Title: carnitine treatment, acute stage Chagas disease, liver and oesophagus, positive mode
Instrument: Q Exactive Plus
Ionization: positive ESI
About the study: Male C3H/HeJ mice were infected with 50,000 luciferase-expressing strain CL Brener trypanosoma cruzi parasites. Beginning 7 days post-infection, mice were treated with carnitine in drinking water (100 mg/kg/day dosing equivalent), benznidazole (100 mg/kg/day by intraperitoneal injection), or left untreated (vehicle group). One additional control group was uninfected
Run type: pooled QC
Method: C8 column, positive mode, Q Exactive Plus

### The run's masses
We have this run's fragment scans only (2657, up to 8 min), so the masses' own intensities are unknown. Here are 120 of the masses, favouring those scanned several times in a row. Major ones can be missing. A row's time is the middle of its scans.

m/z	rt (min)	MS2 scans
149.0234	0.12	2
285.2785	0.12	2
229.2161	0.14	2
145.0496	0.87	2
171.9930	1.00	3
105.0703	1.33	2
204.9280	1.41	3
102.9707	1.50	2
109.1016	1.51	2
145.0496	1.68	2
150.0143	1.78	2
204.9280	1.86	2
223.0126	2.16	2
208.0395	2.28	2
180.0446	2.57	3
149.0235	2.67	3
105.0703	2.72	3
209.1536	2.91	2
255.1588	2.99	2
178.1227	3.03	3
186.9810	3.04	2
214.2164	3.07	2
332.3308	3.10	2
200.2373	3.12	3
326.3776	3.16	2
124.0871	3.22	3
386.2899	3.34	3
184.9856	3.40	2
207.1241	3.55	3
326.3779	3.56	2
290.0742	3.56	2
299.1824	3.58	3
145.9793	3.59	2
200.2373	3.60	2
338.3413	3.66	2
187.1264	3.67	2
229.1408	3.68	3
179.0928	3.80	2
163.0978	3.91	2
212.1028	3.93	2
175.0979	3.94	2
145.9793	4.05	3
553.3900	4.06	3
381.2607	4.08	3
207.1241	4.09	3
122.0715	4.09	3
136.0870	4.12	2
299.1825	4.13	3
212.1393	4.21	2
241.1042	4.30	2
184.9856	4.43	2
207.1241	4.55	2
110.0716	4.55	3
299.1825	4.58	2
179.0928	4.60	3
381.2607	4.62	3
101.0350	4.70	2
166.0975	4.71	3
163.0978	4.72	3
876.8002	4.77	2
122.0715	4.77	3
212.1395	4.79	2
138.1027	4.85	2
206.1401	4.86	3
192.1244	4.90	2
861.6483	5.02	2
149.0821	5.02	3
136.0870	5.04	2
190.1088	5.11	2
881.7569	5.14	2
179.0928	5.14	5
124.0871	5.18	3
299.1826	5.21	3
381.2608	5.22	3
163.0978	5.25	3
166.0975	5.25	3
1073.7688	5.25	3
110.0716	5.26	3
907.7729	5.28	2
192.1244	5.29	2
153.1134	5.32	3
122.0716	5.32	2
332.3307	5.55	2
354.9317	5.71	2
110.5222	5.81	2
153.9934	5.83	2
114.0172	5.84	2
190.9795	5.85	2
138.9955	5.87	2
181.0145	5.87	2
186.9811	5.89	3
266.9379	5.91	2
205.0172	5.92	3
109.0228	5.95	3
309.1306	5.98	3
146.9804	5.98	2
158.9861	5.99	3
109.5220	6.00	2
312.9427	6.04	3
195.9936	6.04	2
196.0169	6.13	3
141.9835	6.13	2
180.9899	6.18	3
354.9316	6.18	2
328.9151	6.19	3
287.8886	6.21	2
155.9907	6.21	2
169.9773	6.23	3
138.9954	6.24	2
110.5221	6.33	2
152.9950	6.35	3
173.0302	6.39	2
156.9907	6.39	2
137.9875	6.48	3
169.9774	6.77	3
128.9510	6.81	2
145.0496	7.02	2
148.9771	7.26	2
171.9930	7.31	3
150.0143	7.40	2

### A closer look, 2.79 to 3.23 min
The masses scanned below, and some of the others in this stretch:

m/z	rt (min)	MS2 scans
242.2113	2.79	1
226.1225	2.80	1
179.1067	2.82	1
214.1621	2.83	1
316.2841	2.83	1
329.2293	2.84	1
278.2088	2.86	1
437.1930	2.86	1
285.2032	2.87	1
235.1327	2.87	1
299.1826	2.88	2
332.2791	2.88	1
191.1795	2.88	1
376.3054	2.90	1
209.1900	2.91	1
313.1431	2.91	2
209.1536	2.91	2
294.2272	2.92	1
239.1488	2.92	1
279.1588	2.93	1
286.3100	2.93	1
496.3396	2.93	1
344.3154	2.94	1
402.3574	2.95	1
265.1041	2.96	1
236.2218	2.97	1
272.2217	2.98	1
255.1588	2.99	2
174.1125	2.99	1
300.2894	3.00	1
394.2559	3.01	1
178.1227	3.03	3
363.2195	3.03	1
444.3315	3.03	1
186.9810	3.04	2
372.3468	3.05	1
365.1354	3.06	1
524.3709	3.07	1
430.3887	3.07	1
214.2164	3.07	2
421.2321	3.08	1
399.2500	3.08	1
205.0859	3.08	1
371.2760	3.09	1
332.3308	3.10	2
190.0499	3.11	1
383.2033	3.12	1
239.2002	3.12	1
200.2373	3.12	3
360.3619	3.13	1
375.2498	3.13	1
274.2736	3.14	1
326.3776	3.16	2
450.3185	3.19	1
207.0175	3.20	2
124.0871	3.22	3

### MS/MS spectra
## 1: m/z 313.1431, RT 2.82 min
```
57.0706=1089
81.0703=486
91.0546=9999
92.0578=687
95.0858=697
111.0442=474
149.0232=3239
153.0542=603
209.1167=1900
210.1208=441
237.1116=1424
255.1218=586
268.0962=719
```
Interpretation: Likely Benzyl butyl phthalate, CCCCOC(=O)c1ccccc1C(=O)OCc1ccccc1 or a close isomer (C19H20O4, [M+H]+). Likely class: Benzene and substituted derivatives.
Possible structures for C19H20O4 [M+H]+ (probability):
- Benzyl butyl phthalate, CCCCOC(=O)c1ccccc1C(=O)OCc1ccccc1 43%
- something else 57%
Assigned peaks:
- 237.1116 = C13H17O4+ (C6H4 lost)
- 209.1167 = C12H17O3+ (C7H4O lost)
- 153.0542 = C8H9O3+ (C11H12O lost)
- 149.0232 = C8H5O3+ (C11H16O lost)
- 111.0442 = C6H7O2+
- 95.0858 = C7H11+
- 91.0546 = C7H7+
- 81.0703 = C6H9+
- 57.0706 = C4H9+

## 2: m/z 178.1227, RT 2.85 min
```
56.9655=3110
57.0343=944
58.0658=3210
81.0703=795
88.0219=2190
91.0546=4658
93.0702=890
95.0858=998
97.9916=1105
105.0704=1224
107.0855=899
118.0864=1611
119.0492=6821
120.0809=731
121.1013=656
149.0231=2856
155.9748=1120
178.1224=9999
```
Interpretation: C11H16NO+; most likely C11H15NO as [M+H]+. No structure assigned.
Assigned peaks:
- 178.1224 = C11H16NO+ precursor
- 121.1013 = C9H13+ (C2H3NO lost)
- 120.0809 = C8H10N+ (C3H6O lost)
- 119.0492 = C8H7O+ (C3H9N lost)
- 107.0855 = C8H11+ (C3H5NO lost)
- 105.0704 = C8H9+ (C3H7NO lost)
- 95.0858 = C7H11+ (C4H5NO lost)
- 93.0702 = C7H9+ (C4H7NO lost)
- 91.0546 = C7H7+ (C4H9NO lost)
- 81.0703 = C6H9+ (C5H7NO lost)
- 58.0658 = C3H8N+ (C8H8O lost)
- 57.0343 = C3H5O+ (C8H11N lost)

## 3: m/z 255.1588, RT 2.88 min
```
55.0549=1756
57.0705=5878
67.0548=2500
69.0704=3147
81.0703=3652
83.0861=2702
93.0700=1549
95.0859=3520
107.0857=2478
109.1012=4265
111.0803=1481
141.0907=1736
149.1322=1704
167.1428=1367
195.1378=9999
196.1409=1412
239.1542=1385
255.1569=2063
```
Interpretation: Ion formula C14H23O4+; adduct and structure open.
Assigned peaks:
- 255.1569 = C14H23O4+ precursor
- 195.1378 = C12H19O2+ (C2H4O2 lost)
- 167.1428 = C11H19O+ (C3H4O3 lost)
- 149.1322 = C11H17+ (C3H6O4 lost)
- 141.0907 = C8H13O2+ (C6H10O2 lost)
- 111.0803 = C7H11O+ (C7H12O3 lost)
- 109.1012 = C8H13+ (C6H10O4 lost)
- 107.0857 = C8H11+ (C6H12O4 lost)
- 95.0859 = C7H11+ (C7H12O4 lost)
- 93.0700 = C7H9+ (C7H14O4 lost)
- 83.0861 = C6H11+ (C8H12O4 lost)
- 81.0703 = C6H9+ (C8H14O4 lost)
- 69.0704 = C5H9+ (C9H14O4 lost)
- 67.0548 = C5H7+ (C9H16O4 lost)
- 57.0705 = C4H9+ (C10H14O4 lost)
- 55.0549 = C4H7+

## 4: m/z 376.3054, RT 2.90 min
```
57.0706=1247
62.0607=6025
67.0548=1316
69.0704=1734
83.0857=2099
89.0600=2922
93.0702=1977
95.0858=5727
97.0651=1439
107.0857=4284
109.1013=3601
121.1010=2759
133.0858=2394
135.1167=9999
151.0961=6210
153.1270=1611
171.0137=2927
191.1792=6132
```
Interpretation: Ion formula C20H42NO5+; adduct and structure open.
Assigned peaks:
- 191.1792 = C14H23+
- 153.1270 = C10H17O+
- 151.0961 = C6H15O4+
- 135.1167 = C10H15+
- 121.1010 = C9H13+
- 109.1013 = C8H13+
- 107.0857 = C8H11+
- 97.0651 = C6H9O+
- 95.0858 = C7H11+
- 93.0702 = C7H9+
- 83.0857 = C6H11+
- 69.0704 = C5H9+
- 67.0548 = C5H7+
- 57.0706 = C4H9+

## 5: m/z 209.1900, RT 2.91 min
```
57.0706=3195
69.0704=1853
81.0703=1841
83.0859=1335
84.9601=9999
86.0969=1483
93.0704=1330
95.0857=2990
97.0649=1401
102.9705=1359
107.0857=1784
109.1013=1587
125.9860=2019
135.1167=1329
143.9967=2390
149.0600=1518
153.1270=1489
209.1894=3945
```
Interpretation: Precursor loses C4H8 to 153.1270. Small ions: 135.1167 C10H15+, 109.1013 C8H13+, 107.0857 C8H11+, 97.0649 C6H9O+, 95.0857 C7H11+, 93.0704 C7H9+, 83.0859 C6H11+, 81.0703 C6H9+, 69.0704 C5H9+, 57.0706 C4H9+. No formula scored well. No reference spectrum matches.

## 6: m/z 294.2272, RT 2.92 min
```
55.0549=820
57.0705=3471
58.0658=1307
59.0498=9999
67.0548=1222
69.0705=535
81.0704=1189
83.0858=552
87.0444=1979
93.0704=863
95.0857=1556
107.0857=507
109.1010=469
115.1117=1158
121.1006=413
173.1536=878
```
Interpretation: C14H32NO5+; most likely C14H28O5 as [M+NH4]+. No structure assigned.
Assigned peaks:
- 173.1536 = C10H21O2+ (C4H11NO3 lost)
- 121.1006 = C9H13+
- 115.1117 = C7H15O+ (C7H17NO4 lost)
- 109.1010 = C8H13+
- 107.0857 = C8H11+
- 95.0857 = C7H11+
- 93.0704 = C7H9+
- 87.0444 = C4H7O2+
- 83.0858 = C6H11+
- 81.0704 = C6H9+
- 69.0705 = C5H9+
- 67.0548 = C5H7+
- 59.0498 = C3H7O+
- 57.0705 = C4H9+
- 55.0549 = C4H7+

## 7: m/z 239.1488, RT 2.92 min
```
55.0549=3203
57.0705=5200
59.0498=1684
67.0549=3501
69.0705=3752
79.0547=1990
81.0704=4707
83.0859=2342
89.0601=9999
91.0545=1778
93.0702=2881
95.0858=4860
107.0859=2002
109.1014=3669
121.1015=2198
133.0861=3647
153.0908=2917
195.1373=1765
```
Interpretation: Ion formula C10H23O6+; adduct and structure open.
Assigned peaks:
- 153.0908 = C9H13O2+
- 133.0861 = C6H13O3+ (C4H10O3 lost)
- 121.1015 = C9H13+
- 109.1014 = C8H13+
- 107.0859 = C8H11+
- 95.0858 = C7H11+
- 93.0702 = C7H9+
- 91.0545 = C7H7+
- 89.0601 = C4H9O2+ (C6H14O4 lost)
- 83.0859 = C6H11+
- 81.0704 = C6H9+
- 79.0547 = C6H7+
- 69.0705 = C5H9+
- 67.0549 = C5H7+
- 59.0498 = C3H7O+ (C7H16O5 lost)
- 57.0705 = C4H9+ (C6H14O6 lost)
- 55.0549 = C4H7+

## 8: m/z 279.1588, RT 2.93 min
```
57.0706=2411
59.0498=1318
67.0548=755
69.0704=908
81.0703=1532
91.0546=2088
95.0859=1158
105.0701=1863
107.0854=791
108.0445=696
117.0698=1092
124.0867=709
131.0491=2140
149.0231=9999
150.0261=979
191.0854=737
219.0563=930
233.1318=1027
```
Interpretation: C16H23O4+; most likely C16H22O4 as [M+H]+. No structure assigned.
Possible structures for C16H22O4 [M+H]+ (probability):
- Dibutyl phthalate, CCCCOC(=O)c1ccccc1C(=O)OCCCC 17%
- Diisobutyl phthalate, CC(C)COC(=O)c1ccccc1C(=O)OCC(C)C 3%
- something else 80%
Assigned peaks:
- 191.0854 = C15H11+
- 149.0231 = C8H5O3+ (C8H18O lost)
- 131.0491 = C9H7O+ (C7H16O3 lost)
- 117.0698 = C9H9+ (C7H14O4 lost)
- 107.0854 = C8H11+ (C8H12O4 lost)
- 105.0701 = C8H9+ (C8H14O4 lost)
- 95.0859 = C7H11+ (C9H12O4 lost)
- 91.0546 = C7H7+ (C9H16O4 lost)
- 81.0703 = C6H9+ (C10H14O4 lost)
- 69.0704 = C5H9+
- 67.0548 = C5H7+
- 59.0498 = C3H7O+
- 57.0706 = C4H9+

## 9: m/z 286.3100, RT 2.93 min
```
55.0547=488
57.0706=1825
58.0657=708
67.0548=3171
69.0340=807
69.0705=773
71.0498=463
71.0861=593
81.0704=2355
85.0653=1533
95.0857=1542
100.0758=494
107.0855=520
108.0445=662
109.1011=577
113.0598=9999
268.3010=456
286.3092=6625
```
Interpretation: Ion formula C18H40NO+; adduct and structure open. A better scan would help confirm this.
Assigned peaks:
- 286.3092 = C18H40NO+ precursor
- 268.3010 = C18H38N+ (H2O lost)
- 109.1011 = C8H13+
- 95.0857 = C7H11+
- 85.0653 = C5H9O+
- 81.0704 = C6H9+
- 71.0861 = C5H11+
- 71.0498 = C4H7O+
- 69.0705 = C5H9+
- 67.0548 = C5H7+
- 57.0706 = C4H9+
- 55.0547 = C4H7+

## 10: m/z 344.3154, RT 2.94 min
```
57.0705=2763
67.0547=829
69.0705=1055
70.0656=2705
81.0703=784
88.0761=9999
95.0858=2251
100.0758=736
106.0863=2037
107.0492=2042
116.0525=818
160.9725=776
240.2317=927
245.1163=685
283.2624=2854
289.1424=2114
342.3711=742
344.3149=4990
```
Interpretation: Ion formula C20H42NO3+; adduct and structure open.
Possible structures for C20H41NO3 [M+H]+ (probability):
- N,N-bis(2-hydroxyethyl)hexadecanamide, CCCCCCCCCCCCCCCC(=O)N(CCO)CCO 13%
- something else 87%
Assigned peaks:
- 344.3149 = C20H42NO3+ precursor
- 283.2624 = C18H35O2+ (C2H7NO lost)
- 240.2317 = C15H30NO+ (C5H12O2 lost)
- 107.0492 = C7H7O+
- 106.0863 = C4H12NO2+
- 100.0758 = C5H10NO+
- 95.0858 = C7H11+
- 88.0761 = C4H10NO+
- 81.0703 = C6H9+
- 70.0656 = C4H8N+
- 69.0705 = C5H9+
- 67.0547 = C5H7+
- 57.0705 = C4H9+

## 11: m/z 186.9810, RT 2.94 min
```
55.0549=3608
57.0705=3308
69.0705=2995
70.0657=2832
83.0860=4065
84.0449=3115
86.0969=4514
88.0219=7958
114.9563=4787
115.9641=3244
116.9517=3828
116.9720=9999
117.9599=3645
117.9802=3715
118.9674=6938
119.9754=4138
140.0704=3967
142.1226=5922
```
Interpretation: No formula scored well. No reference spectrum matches.

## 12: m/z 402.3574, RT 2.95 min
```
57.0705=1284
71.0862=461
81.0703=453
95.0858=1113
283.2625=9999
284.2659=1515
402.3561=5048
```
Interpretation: Ion formula C23H48NO4+; adduct and structure open.
Assigned peaks:
- 402.3561 = C23H48NO4+ precursor
- 283.2625 = C18H35O2+ (C5H13NO2 lost)
- 95.0858 = C7H11+
- 81.0703 = C6H9+
- 71.0862 = C5H11+
- 57.0705 = C4H9+

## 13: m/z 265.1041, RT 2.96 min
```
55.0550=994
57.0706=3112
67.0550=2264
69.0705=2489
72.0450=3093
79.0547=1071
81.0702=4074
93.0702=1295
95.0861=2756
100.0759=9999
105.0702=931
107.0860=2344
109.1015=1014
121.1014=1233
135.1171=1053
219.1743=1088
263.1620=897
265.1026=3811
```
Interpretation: Ranked ion formulas (unconfirmed): C10H21N2O2S2+, score 0.52; C9H17N2O7+, score 0.09. Top candidate: [M+H]+ of C10H20N2O2S2. Assuming C10H21N2O2S2+: fragment formulas: 135.1171 C10H15+, 121.1014 C9H13+, 109.1015 C8H13+, 107.0860 C8H11+, 105.0702 C8H9+, 100.0759 C5H10NO+, 95.0861 C7H11+, 93.0702 C7H9+, 81.0702 C6H9+, 79.0547 C6H7+, 72.0450 C3H6NO+, 69.0705 C5H9+, 67.0550 C5H7+, 57.0706 C4H9+, 55.0550 C4H7+. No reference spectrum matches.

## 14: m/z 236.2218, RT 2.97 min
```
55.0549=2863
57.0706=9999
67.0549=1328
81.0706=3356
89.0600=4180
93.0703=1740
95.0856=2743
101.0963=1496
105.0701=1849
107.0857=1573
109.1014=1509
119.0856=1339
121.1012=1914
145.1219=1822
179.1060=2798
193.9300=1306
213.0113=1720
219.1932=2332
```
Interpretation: C12H30NO3+; most likely C12H26O3 as [M+NH4]+. No structure assigned.
Possible structures for C12H26O3 [M+NH4]+ (probability):
- 1-[2-(2-butoxyethoxy)ethoxy]butane, CCCCOCCOCCOCCCC 39%
- something else 61%
Assigned peaks:
- 121.1012 = C9H13+
- 109.1014 = C8H13+
- 107.0857 = C8H11+
- 101.0963 = C6H13O+
- 95.0856 = C7H11+
- 93.0703 = C7H9+
- 81.0706 = C6H9+
- 67.0549 = C5H7+
- 57.0706 = C4H9+
- 55.0549 = C4H7+

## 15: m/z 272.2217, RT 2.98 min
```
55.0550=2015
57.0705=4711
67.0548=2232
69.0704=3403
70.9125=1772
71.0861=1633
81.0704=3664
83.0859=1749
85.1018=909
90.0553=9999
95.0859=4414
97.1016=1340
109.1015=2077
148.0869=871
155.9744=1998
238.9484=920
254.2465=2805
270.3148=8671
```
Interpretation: C15H30NO3+; most likely C15H29NO3 as [M+H]+. No structure assigned.
Assigned peaks:
- 109.1015 = C8H13+ (C7H17NO3 lost)
- 97.1016 = C7H13+ (C8H17NO3 lost)
- 95.0859 = C7H11+ (C8H19NO3 lost)
- 90.0553 = C3H8NO2+ (C12H22O lost)
- 85.1018 = C6H13+ (C9H17NO3 lost)
- 83.0859 = C6H11+ (C9H19NO3 lost)
- 81.0704 = C6H9+ (C9H21NO3 lost)
- 71.0861 = C5H11+
- 69.0704 = C5H9+
- 67.0548 = C5H7+
- 57.0705 = C4H9+
- 55.0550 = C4H7+

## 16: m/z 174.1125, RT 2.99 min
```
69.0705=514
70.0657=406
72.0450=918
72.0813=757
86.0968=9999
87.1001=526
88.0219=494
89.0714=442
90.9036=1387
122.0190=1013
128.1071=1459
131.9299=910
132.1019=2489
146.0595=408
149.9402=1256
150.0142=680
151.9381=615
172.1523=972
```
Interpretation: C8H16NO3+; most likely C8H15NO3 as [M+H]+. No structure assigned. Likely class: Carboxylic acids and derivatives.
Possible structures for C8H15NO3 [M+H]+ (probability):
- N-acetyl-l-leucine, CC(=O)NC(CC(C)C)C(=O)O 18%
- N-Acetyl-allo-isoleucine, CCC(C)C(NC(C)=O)C(=O)O 12%
- N-acetyl-d-norleucine, CCCCC(NC(C)=O)C(=O)O 10%
- something else 60%
Assigned peaks:
- 132.1019 = C6H14NO2+ (C2H2O lost)
- 128.1071 = C7H14NO+ (CH2O2 lost)
- 86.0968 = C5H12N+ (C3H4O3 lost)
- 72.0813 = C4H10N+ (C4H6O3 lost)
- 72.0450 = C3H6NO+ (C5H10O2 lost)
- 70.0657 = C4H8N+ (C4H8O3 lost)
- 69.0705 = C5H9+ (C3H7NO3 lost)

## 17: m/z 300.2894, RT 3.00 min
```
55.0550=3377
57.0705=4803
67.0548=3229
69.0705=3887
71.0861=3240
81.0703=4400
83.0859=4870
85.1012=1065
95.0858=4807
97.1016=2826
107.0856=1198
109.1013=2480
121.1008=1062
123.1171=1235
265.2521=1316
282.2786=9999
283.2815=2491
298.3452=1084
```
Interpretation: Ion formula C18H38NO2+; adduct and structure open. Likely class: Fatty Acyls.
Assigned peaks:
- 282.2786 = C18H36NO+ (H2O lost)
- 265.2521 = C18H33O+ (H2O + NH3 lost)
- 123.1171 = C9H15+
- 121.1008 = C9H13+
- 109.1013 = C8H13+
- 107.0856 = C8H11+
- 97.1016 = C7H13+
- 95.0858 = C7H11+
- 85.1012 = C6H13+
- 83.0859 = C6H11+
- 81.0703 = C6H9+
- 71.0861 = C5H11+
- 69.0705 = C5H9+
- 67.0548 = C5H7+
- 57.0705 = C4H9+
- 55.0550 = C4H7+

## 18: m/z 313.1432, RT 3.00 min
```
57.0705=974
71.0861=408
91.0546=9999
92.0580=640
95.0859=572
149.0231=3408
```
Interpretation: Benzyl butyl phthalate, CCCCOC(=O)c1ccccc1C(=O)OCc1ccccc1 or a close isomer (C19H20O4, [M+H]+).
Possible structures for C19H20O4 [M+H]+ (probability):
- Benzyl butyl phthalate, CCCCOC(=O)c1ccccc1C(=O)OCc1ccccc1 46%
- something else 54%
Assigned peaks:
- 149.0231 = C8H5O3+ (C11H16O lost)
- 95.0859 = C7H11+
- 91.0546 = C7H7+
- 71.0861 = C5H11+
- 57.0705 = C4H9+

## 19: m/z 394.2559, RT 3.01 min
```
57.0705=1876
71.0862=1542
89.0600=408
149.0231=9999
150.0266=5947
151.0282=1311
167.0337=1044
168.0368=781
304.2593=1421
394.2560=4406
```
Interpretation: Small ions: 71.0862 C5H11+, 57.0705 C4H9+. No formula scored well. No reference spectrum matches.

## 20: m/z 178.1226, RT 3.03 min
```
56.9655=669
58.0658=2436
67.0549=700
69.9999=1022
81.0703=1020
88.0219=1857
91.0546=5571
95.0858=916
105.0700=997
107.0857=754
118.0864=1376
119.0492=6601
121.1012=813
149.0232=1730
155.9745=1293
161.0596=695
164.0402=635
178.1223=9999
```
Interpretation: C11H16NO+; most likely C11H15NO as [M+H]+. No structure assigned.
Assigned peaks:
- 178.1223 = C11H16NO+ precursor
- 121.1012 = C9H13+ (C2H3NO lost)
- 119.0492 = C8H7O+ (C3H9N lost)
- 107.0857 = C8H11+ (C3H5NO lost)
- 105.0700 = C8H9+ (C3H7NO lost)
- 95.0858 = C7H11+ (C4H5NO lost)
- 91.0546 = C7H7+ (C4H9NO lost)
- 81.0703 = C6H9+ (C5H7NO lost)
- 67.0549 = C5H7+ (C6H9NO lost)
- 58.0658 = C3H8N+ (C8H8O lost)

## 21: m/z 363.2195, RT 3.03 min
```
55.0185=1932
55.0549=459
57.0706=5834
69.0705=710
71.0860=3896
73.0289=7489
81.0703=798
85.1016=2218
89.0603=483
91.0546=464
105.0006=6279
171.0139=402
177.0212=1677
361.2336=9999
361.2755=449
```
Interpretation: Tentative composition C18H35O5S+. A better scan would help confirm this.
Possible structures for C18H34O5S [M+H]+ (probability):
- CCCCCCCCCCCCOC(=O)CCS(=O)CCC(=O)O (in silico) 12%
- something else 88%
Assigned peaks:
- 177.0212 = C6H9O4S+ (C12H26O lost)
- 105.0006 = C3H5O2S+
- 91.0546 = C7H7+
- 85.1016 = C6H13+
- 81.0703 = C6H9+
- 73.0289 = C3H5O2+
- 71.0860 = C5H11+
- 69.0705 = C5H9+
- 57.0706 = C4H9+
- 55.0549 = C4H7+
- 55.0185 = C3H3O+

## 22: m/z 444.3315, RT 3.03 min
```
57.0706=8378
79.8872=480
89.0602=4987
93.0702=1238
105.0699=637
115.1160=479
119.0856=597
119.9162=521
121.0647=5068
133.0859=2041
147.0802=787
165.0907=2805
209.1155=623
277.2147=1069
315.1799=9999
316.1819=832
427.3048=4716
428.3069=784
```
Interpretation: Likely CC(C)(C)CC(C)(C)c1ccc(OCCOCCOCCOCCOCCO)cc1 (C24H42O6, [M+NH4]+).
Possible structures for C24H42O6 [M+NH4]+ (probability):
- CC(C)(C)CC(C)(C)c1ccc(OCCOCCOCCOCCOCCO)cc1 75%
- something else 25%
Assigned peaks:
- 427.3048 = C24H43O6+ (NH3 lost)
- 315.1799 = C16H27O6+ (piece *c1ccc(OCCOCCOCCOCCOCCO)cc1)
- 165.0907 = C10H13O2+
- 147.0802 = C10H11O+
- 121.0647 = C8H9O+
- 119.0856 = C9H11+
- 105.0699 = C8H9+
- 93.0702 = C7H9+
- 57.0706 = C4H9+ (piece *C(C)(C)C)

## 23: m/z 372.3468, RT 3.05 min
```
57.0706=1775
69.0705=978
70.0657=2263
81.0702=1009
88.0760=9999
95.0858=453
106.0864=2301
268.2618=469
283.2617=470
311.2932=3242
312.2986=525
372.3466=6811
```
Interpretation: C22H46NO3+; most likely C22H45NO3 as [M+H]+. No structure assigned.
Assigned peaks:
- 372.3466 = C22H46NO3+ precursor
- 106.0864 = C4H12NO2+
- 95.0858 = C7H11+
- 88.0760 = C4H10NO+
- 81.0702 = C6H9+
- 70.0657 = C4H8N+
- 69.0705 = C5H9+
- 57.0706 = C4H9+

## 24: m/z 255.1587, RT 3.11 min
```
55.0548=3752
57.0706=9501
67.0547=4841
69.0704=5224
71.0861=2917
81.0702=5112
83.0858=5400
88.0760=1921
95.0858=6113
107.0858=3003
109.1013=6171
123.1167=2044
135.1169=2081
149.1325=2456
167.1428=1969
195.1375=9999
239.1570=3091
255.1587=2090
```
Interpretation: Ion formula C14H23O4+; adduct and structure open.
Assigned peaks:
- 255.1587 = C14H23O4+ precursor
- 195.1375 = C12H19O2+ (C2H4O2 lost)
- 167.1428 = C11H19O+ (C3H4O3 lost)
- 149.1325 = C11H17+ (C3H6O4 lost)
- 135.1169 = C10H15+ (C4H8O4 lost)
- 123.1167 = C9H15+ (C5H8O4 lost)
- 109.1013 = C8H13+ (C6H10O4 lost)
- 107.0858 = C8H11+ (C6H12O4 lost)
- 95.0858 = C7H11+ (C7H12O4 lost)
- 83.0858 = C6H11+ (C8H12O4 lost)
- 81.0702 = C6H9+ (C8H14O4 lost)
- 71.0861 = C5H11+ (C9H12O4 lost)
- 69.0704 = C5H9+ (C9H14O4 lost)
- 67.0547 = C5H7+ (C9H16O4 lost)
- 57.0706 = C4H9+ (C10H14O4 lost)
- 55.0548 = C4H7+

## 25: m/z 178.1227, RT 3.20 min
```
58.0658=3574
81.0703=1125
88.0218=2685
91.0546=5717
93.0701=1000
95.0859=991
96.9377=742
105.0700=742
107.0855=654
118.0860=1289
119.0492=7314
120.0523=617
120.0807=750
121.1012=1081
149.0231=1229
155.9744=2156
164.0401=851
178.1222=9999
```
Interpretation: C11H16NO+; most likely C11H15NO as [M+H]+. No structure assigned.
Assigned peaks:
- 178.1222 = C11H16NO+ precursor
- 121.1012 = C9H13+ (C2H3NO lost)
- 120.0807 = C8H10N+ (C3H6O lost)
- 119.0492 = C8H7O+ (C3H9N lost)
- 107.0855 = C8H11+ (C3H5NO lost)
- 105.0700 = C8H9+ (C3H7NO lost)
- 95.0859 = C7H11+ (C4H5NO lost)
- 93.0701 = C7H9+ (C4H7NO lost)
- 91.0546 = C7H7+ (C4H9NO lost)
- 81.0703 = C6H9+ (C5H7NO lost)
- 58.0658 = C3H8N+ (C8H8O lost)

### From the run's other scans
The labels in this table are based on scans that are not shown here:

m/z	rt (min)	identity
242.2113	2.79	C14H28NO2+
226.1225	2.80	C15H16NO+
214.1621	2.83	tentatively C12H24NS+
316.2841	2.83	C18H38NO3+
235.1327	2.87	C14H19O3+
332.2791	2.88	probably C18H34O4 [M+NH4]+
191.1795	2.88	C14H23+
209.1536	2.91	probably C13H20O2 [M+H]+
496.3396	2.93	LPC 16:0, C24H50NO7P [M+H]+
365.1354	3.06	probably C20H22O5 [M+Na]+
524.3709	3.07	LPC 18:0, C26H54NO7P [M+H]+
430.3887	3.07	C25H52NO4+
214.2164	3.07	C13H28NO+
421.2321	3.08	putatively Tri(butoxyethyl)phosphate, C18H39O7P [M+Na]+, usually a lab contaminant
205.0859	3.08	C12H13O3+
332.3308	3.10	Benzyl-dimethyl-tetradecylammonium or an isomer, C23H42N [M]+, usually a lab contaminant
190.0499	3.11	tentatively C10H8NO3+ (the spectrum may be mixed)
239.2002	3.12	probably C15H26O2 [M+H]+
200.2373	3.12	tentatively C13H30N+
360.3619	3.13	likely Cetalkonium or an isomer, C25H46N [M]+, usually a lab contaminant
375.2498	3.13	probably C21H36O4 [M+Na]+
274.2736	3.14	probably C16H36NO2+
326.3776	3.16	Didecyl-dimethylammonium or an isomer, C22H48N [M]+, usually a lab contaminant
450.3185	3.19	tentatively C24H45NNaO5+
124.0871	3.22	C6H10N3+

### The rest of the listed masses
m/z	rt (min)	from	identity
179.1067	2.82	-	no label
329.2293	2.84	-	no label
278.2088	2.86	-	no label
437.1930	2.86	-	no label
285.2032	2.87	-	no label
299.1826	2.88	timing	probably [M+Na]+ of the molecule that gives 294.2272 (C14H28O5)
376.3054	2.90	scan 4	C20H42NO5+
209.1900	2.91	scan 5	no label
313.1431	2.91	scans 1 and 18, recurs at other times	likely Benzyl butyl phthalate or an isomer, C19H20O4 [M+H]+, usually a lab contaminant (perhaps background, or a peak's tail)
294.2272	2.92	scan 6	probably C14H28O5 [M+NH4]+
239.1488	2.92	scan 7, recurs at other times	C10H23O6+ (perhaps background, or a peak's tail)
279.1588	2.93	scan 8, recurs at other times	probably C16H22O4 [M+H]+ (perhaps background, or a peak's tail)
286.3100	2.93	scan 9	probably C18H40NO+
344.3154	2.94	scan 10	C20H42NO3+
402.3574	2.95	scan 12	C23H48NO4+
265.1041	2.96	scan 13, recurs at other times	no label (perhaps background, or a peak's tail)
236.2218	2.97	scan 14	probably C12H26O3 [M+NH4]+
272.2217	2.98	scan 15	probably C15H29NO3 [M+H]+
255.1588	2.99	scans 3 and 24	C14H23O4+
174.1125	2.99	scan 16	probably C8H15NO3 [M+H]+
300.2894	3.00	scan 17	C18H38NO2+
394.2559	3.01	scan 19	no label
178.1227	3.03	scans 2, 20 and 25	probably C11H15NO [M+H]+
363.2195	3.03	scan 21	tentatively C18H35O5S+
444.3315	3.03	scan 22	likely CC(C)(C)CC(C)(C)c1ccc(OCCOCCOCCOCCOCCO)cc1, C24H42O6 [M+NH4]+, usually a lab contaminant
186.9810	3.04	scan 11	no label
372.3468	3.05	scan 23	probably C22H45NO3 [M+H]+
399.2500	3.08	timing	probably [M+H]+ of the molecule that gives 421.2321 (putatively Tri(butoxyethyl)phosphate), usually a lab contaminant
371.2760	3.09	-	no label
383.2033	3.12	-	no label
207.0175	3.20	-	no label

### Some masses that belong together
- At 2.92 min, 2 masses probably come from one molecule, C14H28O5: 294.2272 [M+NH4]+ and 299.1826 [M+Na]+.
- At 3.08 min, 2 masses probably come from one molecule, putatively Tri(butoxyethyl)phosphate (C18H39O7P), usually a lab contaminant: 421.2321 [M+Na]+ and 399.2500 [M+H]+.